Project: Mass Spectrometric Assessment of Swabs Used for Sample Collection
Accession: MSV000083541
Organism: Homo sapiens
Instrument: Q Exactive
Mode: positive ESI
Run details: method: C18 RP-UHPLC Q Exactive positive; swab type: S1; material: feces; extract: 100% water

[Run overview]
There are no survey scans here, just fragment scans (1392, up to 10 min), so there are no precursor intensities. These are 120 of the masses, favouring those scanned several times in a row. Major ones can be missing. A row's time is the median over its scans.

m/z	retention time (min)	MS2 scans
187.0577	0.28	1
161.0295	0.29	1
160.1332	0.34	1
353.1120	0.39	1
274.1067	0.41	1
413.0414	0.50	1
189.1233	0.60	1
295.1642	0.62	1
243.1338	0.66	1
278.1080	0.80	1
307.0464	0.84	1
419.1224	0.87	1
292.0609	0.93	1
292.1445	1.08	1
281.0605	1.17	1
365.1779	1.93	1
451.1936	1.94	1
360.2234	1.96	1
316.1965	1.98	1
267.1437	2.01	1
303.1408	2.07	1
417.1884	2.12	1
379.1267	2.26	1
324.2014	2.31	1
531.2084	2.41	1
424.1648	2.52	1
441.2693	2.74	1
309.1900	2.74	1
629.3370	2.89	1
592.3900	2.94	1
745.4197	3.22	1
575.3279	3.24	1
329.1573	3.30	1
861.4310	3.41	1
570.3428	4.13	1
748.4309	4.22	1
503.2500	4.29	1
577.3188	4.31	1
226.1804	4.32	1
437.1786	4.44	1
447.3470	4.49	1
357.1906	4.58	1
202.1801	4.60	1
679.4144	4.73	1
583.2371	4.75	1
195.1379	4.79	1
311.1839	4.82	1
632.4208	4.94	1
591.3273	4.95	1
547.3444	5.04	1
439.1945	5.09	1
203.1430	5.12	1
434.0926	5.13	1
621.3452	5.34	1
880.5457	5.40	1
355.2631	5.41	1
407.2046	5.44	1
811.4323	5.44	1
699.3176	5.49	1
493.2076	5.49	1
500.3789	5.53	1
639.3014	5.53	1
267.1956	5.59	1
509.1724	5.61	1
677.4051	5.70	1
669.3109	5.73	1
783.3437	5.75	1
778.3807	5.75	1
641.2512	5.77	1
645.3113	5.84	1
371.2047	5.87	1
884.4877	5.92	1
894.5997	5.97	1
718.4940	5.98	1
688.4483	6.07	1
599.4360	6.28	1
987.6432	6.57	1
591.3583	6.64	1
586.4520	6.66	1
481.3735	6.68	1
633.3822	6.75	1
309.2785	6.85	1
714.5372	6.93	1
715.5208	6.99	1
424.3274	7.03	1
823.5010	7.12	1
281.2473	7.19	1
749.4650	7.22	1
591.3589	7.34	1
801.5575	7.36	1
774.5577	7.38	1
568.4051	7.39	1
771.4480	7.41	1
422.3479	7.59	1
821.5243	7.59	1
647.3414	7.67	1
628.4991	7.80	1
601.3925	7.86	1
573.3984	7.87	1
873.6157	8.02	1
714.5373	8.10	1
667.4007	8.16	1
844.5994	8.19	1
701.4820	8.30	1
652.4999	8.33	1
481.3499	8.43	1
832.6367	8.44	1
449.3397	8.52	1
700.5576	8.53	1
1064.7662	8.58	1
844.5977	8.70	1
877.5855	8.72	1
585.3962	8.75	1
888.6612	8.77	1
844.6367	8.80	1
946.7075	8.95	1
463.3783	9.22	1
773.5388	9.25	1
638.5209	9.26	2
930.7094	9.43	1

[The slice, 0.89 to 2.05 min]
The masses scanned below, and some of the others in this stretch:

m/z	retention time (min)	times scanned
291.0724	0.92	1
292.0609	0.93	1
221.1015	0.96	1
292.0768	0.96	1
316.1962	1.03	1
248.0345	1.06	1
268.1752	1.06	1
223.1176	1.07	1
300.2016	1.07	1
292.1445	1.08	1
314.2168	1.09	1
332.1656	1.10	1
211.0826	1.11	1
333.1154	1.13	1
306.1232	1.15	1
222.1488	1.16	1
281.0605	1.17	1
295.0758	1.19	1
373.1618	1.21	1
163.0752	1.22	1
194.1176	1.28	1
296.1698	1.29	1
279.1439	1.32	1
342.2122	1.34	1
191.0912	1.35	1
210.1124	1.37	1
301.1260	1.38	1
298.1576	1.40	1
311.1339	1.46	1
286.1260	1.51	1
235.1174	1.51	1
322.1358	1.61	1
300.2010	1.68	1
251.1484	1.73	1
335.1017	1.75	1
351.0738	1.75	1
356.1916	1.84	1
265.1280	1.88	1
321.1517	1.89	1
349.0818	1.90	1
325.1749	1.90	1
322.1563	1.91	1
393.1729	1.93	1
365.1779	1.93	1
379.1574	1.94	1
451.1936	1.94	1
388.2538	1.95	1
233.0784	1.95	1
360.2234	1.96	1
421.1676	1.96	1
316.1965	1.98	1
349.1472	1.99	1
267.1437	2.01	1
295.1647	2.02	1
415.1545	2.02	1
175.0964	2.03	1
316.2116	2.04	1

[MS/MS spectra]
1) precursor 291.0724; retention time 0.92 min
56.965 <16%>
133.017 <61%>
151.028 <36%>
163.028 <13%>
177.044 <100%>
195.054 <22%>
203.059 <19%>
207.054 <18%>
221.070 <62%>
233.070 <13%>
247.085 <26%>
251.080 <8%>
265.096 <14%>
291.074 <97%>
Likely calcium adduct ion: CaC8H20O7Na+.

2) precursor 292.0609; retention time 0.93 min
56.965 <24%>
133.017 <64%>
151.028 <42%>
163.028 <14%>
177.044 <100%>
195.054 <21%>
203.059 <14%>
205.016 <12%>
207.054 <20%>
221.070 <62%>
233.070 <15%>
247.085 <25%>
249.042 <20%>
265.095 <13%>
Likely calcium adduct ion: CaC11H14N3O4+.

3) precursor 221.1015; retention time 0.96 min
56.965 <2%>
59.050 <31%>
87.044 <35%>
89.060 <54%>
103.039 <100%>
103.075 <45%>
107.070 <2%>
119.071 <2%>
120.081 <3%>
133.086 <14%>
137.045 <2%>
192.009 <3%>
Ion C9H17O6+, likely [M+H]+ of C9H16O6; structure open.
Fragment ions:
  103.075 C5H11O2+
  103.039 C4H7O3+
  89.060 C4H9O2+
  87.044 C4H7O2+
  59.050 C3H7O+

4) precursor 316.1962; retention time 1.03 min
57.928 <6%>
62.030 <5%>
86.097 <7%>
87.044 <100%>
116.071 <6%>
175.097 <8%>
Tentative composition C12H30NO8+. This ion alone may not settle the call.
Fragment ions:
  116.071 C5H10NO2+
  87.044 C4H7O2+
  86.097 C5H12N+

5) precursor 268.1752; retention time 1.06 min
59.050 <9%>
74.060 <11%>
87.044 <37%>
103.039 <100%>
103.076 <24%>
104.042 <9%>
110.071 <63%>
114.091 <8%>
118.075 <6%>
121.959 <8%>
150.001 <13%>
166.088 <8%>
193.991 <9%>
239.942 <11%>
Ion C11H26NO6+, likely [M+NH4]+ of C11H22O6; structure open.
Fragment ions:
  103.076 C5H11O2+
  103.039 C4H7O3+
  87.044 C4H7O2+
  59.050 C3H7O+

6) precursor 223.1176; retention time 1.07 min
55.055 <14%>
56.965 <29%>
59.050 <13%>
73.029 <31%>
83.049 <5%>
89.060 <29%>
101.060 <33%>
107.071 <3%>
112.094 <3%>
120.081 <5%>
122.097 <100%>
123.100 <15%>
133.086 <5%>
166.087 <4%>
Tentative composition C9H19O6+.

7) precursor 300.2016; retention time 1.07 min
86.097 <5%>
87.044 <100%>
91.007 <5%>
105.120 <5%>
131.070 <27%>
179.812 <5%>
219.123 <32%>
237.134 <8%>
[M+NH4]+ of C12H26O7; a weak lead is Hexaethylene glycol, OCCOCCOCCOCCOCCOCCO or something close to it.
Fragment ions:
  237.134 C10H21O6+
  219.123 C10H19O5+
  131.070 C6H11O3+
  87.044 C4H7O2+
Ranked candidates for C12H26O7 [M+NH4]+:
  Hexaethylene glycol, OCCOCCOCCOCCOCCOCCO: 0.38
  something else: 0.62

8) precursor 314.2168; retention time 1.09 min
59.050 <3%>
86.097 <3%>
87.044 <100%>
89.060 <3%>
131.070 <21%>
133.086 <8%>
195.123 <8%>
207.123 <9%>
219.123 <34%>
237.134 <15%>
Tentative composition C13H32NO7+. The call may need more than this one scan.
Fragment ions:
  237.134 C10H21O6+
  219.123 C10H19O5+
  195.123 C8H19O5+
  131.070 C6H11O3+
  87.044 C4H7O2+
Ranked candidates for C13H28O7 [M+NH4]+:
  hexaethylene glycol monomethyl ether, COCCOCCOCCOCCOCCOCCO: 0.21
  OCCCOCCOCCOCCOCCOCCO: 0.04
  something else: 0.75

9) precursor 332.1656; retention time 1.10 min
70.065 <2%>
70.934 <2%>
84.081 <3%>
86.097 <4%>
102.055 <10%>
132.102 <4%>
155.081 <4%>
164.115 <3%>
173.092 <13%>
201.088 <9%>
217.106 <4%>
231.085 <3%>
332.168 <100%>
Low-mass fragments fit 173.092 C7H13N2O3+, 132.102 C6H14NO2+, 102.055 C4H8NO2+, 86.097 C5H12N+, 84.081 C5H10N+, 70.065 C4H8N+. Commonly read as 86.097 (leucine or isoleucine immonium), 84.081 (lysine or pipecolate immonium), 70.065 (proline immonium), though other structures fit.

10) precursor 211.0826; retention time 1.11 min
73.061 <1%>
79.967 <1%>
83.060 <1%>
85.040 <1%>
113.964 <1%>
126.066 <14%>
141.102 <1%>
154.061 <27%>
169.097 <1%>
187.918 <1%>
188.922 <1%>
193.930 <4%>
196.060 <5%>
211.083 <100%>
Likely 1,3,7-trimethyluric acid, Cn1c(=O)c2c(nc(O)n2C)n(C)c1=O (C8H10N4O3, [M+H]+). Class: Imidazopyrimidines.
Fragment ions:
  211.083 C8H11N4O3+ (precursor)
  196.060 C7H8N4O3+•
  154.061 C6H8N3O2+ (loss of C2H3NO)
  126.066 C5H8N3O+ (loss of C3H3NO2)
  85.040 C3H5N2O+
Ranked candidates for C8H10N4O3 [M+H]+:
  1,3,7-trimethyluric acid, Cn1c(=O)c2c(nc(O)n2C)n(C)c1=O: 0.82
  1,7,9-trimethyl-3H-purine-2,6,8-trione, Cn1c(=O)[nH]c2c(c1=O)n(C)c(=O)n2C: 0.04
  something else: 0.14

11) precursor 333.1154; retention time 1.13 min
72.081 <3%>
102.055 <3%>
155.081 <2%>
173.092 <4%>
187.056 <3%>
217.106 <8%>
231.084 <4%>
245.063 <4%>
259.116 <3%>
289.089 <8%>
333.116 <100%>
Tentative composition C12H22NaO9+. This scan alone may not settle the call.
Fragment ions:
  333.116 C12H22NaO9+ (precursor)
  289.089 C10H18NaO8+ (loss of C2H4O)
  259.116 C10H20NaO6+ (loss of C2H2O3)
  245.063 C8H14NaO7+ (loss of C4H8O2)
  231.084 C8H16NaO6+
  217.106 C8H18NaO5+

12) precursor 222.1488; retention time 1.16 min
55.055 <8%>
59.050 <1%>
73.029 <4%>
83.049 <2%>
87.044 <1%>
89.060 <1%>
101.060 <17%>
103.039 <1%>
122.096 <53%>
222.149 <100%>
Composition C13H20NO2+; not identified further.
Fragment ions:
  222.149 C13H20NO2+ (precursor)
  122.096 C8H12N+
  101.060 C5H9O2+
  73.029 C3H5O2+
  55.055 C4H7+
Ranked candidates for C13H20NO2 [M]+:
  Cc1cc(C)[n+](CCCCC(=O)O)c(C)c1 (in silico): 0.14
  something else: 0.86

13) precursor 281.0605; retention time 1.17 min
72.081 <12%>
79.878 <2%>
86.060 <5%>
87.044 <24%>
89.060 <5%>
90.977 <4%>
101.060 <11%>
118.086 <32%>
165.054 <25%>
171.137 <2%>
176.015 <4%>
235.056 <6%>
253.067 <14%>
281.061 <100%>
Neutral losses: CO to 253.067, CH2O2 to 235.056. Low-mass fragments fit 101.060 C5H9O2+, 89.060 C4H9O2+, 87.044 C4H7O2+, 86.060 C4H8NO+, 72.081 C4H10N+.

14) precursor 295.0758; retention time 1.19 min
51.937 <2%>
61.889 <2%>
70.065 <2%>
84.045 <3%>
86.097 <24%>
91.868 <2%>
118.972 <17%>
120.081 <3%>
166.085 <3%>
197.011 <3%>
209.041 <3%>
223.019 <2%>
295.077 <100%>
Low-mass fragments fit 120.081 C8H10N+, 86.097 C5H12N+, 84.045 C4H6NO+, 70.065 C4H8N+. Commonly read as 86.097 (leucine or isoleucine immonium), though other structures fit.

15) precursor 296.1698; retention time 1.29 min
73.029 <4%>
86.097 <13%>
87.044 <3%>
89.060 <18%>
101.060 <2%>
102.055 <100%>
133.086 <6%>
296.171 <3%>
Ion C12H26NO7+, likely [M+H]+ of C12H25NO7; structure open. Class: Carboxylic acids and derivatives.
Fragment ions:
  296.171 C12H26NO7+ (precursor)
  102.055 C4H8NO2+
  89.060 C4H9O2+
  86.097 C5H12N+
Ranked candidates for C12H25NO7 [M+H]+:
  CNC(=O)OCCOCCOCCOCCOCCO: 0.16
  NCC(=O)OCCOCCOCCOCCOCCO (in silico): 0.14
  NC(=O)COCCOCCOCCOCCOCCO: 0.08
  something else: 0.62

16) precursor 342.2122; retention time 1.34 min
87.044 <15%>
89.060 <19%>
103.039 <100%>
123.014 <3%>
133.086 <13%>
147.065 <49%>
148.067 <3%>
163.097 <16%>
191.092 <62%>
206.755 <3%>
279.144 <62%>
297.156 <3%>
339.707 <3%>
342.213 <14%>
Ion C14H32NO8+, likely [M+NH4]+ of C14H28O8; structure open.
Fragment ions:
  342.213 C14H32NO8+ (precursor)
  279.144 C12H23O7+
  163.097 C7H15O4+
  147.065 C6H11O4+
  103.039 C4H7O3+
  89.060 C4H9O2+
  87.044 C4H7O2+
Ranked candidates for C14H28O8 [M+NH4]+:
  CCOC(=O)COCCOCCOCCOCCOCCO: 0.07
  CCOC(COCCOCCOCCOCC(=O)O)OCC (in silico): 0.05
  something else: 0.88

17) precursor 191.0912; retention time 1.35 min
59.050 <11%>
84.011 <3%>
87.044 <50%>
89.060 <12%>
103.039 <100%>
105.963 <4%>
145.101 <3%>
Composition C8H15O5+; not identified further.
Fragment ions:
  103.039 C4H7O3+ (loss of C4H8O2)
  89.060 C4H9O2+
  87.044 C4H7O2+
  59.050 C3H7O+

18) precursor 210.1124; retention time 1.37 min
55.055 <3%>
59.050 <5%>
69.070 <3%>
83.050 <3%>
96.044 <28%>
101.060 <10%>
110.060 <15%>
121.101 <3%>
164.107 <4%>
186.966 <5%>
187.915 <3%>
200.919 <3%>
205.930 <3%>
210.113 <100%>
Composition C11H16NO3+; not identified further.
Fragment ions:
  210.113 C11H16NO3+ (precursor)
  164.107 C10H14NO+ (loss of CH2O2)
  121.101 C9H13+ (loss of C2H3NO3)
  110.060 C6H8NO+
  101.060 C5H9O2+
  96.044 C5H6NO+
  83.050 C5H7O+
  69.070 C5H9+
  59.050 C3H7O+
  55.055 C4H7+

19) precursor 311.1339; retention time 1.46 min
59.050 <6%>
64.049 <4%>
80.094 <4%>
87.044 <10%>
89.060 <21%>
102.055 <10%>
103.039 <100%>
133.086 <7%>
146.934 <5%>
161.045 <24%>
Ion C12H23O9+, likely [M+H]+ of C12H22O9; structure open. Class: Carboxylic acids and derivatives.
Fragment ions:
  161.045 C6H9O5+
  103.039 C4H7O3+
  89.060 C4H9O2+
  87.044 C4H7O2+
  59.050 C3H7O+

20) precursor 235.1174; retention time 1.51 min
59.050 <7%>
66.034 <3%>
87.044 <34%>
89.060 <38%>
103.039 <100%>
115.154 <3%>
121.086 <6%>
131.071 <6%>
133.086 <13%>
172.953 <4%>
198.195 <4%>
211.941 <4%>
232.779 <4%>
Ion C10H19O6+, likely [M+H]+ of C10H18O6; structure open.
Fragment ions:
  131.071 C6H11O3+
  121.086 C5H13O3+
  103.039 C4H7O3+
  89.060 C4H9O2+
  87.044 C4H7O2+
  59.050 C3H7O+
Ranked candidates:
  O=C1COCCOCCOCCOCCO1 as [M+H]+ (in silico): 0.12
  O=C(CO)OCCOCCOCCOCCO as [M+H-H2O]+: 0.05
  something else: 0.83

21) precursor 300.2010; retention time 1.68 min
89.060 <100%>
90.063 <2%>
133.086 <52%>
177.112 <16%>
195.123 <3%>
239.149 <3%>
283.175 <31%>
Best structure, with high confidence: Hexaethylene glycol, OCCOCCOCCOCCOCCOCCO (C12H26O7, [M+NH4]+).
Fragment ions:
  283.175 C12H27O7+ (loss of NH3)
  89.060 C4H9O2+ from *CCOCCO
Ranked candidates for C12H26O7 [M+NH4]+:
  Hexaethylene glycol, OCCOCCOCCOCCOCCOCCO: 0.95
  something else: 0.05

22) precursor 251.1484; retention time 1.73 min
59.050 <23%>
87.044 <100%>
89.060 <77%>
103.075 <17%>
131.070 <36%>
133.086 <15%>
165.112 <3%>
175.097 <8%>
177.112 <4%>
Ion C11H23O6+, likely [M+H]+ of C11H22O6; structure open.
Fragment ions:
  175.097 C8H15O4+ (loss of C3H8O2)
  131.070 C6H11O3+
  103.075 C5H11O2+
  89.060 C4H9O2+
  87.044 C4H7O2+
  59.050 C3H7O+
Ranked candidates for C11H22O6 [M+H]+:
  methyl 3-[2-[2-(2-methoxyethoxy)ethoxy]ethoxy]propanoate, COCCOCCOCCOCCC(=O)OC: 0.15
  something else: 0.85

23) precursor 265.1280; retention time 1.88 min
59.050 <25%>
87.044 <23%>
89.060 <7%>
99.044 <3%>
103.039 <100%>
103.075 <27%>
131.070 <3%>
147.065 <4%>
Composition C11H21O7+; not identified further.
Fragment ions:
  103.075 C5H11O2+
  103.039 C4H7O3+
  89.060 C4H9O2+
  87.044 C4H7O2+
  59.050 C3H7O+

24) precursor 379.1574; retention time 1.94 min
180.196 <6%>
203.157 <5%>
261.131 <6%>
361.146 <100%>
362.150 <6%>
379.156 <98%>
Composition C14H28NaO10+; not identified further.
Fragment ions:
  379.156 C14H28NaO10+ (precursor)
  361.146 C14H26NaO9+ (loss of H2O)
  261.131 C10H22NaO6+

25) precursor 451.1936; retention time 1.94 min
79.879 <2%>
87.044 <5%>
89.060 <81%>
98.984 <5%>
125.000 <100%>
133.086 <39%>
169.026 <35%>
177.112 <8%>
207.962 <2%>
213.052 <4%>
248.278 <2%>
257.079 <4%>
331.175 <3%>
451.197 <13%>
Ion C16H36O12P+, likely [M+H]+ of C16H35O12P; structure open.
Fragment ions:
  451.197 C16H36O12P+ (precursor)
  257.079 C8H18O7P+
  169.026 C4H10O5P+
  125.000 C2H6O4P+
  98.984 H4O4P+
  89.060 C4H9O2+
  87.044 C4H7O2+
Ranked candidates for C16H35O12P [M+H]+:
  O=P(O)(O)OCCOCCOCCOCCOCCOCCOCCOCCO (in silico): 0.10
  O=P(O)(OCCOCCOCCOCCO)OCCOCCOCCOCCO (in silico): 0.06
  something else: 0.84

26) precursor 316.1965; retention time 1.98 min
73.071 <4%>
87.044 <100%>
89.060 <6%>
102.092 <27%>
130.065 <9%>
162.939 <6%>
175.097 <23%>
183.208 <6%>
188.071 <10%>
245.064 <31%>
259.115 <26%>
Composition C12H30NO8+; not identified further. This ion alone may not settle the call.
Fragment ions:
  130.065 C9H8N+
  102.092 C5H12NO+
  89.060 C4H9O2+
  87.044 C4H7O2+

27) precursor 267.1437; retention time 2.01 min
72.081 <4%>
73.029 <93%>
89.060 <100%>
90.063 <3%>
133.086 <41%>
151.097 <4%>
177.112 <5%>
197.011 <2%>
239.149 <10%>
Composition C11H23O7+; not identified further. Class: Carboxylic acids and derivatives.
Fragment ions:
  239.149 C10H23O6+ (loss of CO)
  89.060 C4H9O2+
  73.029 C3H5O2+

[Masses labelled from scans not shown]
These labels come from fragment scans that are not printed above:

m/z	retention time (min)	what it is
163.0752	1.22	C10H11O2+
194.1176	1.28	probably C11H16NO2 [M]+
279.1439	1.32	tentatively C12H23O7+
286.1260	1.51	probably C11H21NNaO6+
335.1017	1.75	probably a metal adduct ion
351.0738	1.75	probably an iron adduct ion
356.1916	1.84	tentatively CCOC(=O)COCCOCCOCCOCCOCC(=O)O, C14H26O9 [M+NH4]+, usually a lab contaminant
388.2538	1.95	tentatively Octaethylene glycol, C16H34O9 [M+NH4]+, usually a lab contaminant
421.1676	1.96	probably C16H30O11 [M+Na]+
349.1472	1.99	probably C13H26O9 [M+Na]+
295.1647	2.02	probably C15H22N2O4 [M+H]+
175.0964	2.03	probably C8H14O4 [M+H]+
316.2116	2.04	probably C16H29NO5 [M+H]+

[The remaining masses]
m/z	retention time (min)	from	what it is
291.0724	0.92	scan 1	probably a calcium adduct ion
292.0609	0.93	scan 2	probably a calcium adduct ion
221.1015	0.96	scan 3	probably C9H16O6 [M+H]+
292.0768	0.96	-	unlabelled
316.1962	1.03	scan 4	tentatively C12H30NO8+
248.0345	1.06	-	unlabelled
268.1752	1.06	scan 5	probably C11H22O6 [M+NH4]+
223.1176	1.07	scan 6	tentatively C9H19O6+
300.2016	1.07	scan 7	tentatively Hexaethylene glycol or an isomer, C12H26O7 [M+NH4]+, usually a lab contaminant
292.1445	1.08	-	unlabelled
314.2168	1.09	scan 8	tentatively C13H32NO7+
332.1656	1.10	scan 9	unlabelled
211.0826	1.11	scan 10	likely 1,3,7-trimethyluric acid, C8H10N4O3 [M+H]+
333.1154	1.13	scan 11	tentatively C12H22NaO9+
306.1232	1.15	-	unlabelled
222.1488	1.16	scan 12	C13H20NO2+
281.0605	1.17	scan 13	unlabelled
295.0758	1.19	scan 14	unlabelled
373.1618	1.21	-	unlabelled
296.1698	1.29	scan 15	probably C12H25NO7 [M+H]+
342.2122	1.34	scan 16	probably C14H28O8 [M+NH4]+
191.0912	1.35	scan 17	C8H15O5+
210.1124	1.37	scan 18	C11H16NO3+
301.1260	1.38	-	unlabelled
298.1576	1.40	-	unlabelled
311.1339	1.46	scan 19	probably C12H22O9 [M+H]+
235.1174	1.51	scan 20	probably C10H18O6 [M+H]+
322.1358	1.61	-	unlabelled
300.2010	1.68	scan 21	Hexaethylene glycol, C12H26O7 [M+NH4]+, usually a lab contaminant
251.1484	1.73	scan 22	probably C11H22O6 [M+H]+
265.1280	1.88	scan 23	C11H21O7+
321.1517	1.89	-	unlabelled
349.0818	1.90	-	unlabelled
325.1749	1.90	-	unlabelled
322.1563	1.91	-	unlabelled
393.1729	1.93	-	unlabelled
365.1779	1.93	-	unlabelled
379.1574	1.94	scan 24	C14H28NaO10+
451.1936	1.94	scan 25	probably C16H35O12P [M+H]+
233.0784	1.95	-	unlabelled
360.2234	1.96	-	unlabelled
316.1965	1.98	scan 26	probably C12H30NO8+
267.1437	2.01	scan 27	C11H23O7+
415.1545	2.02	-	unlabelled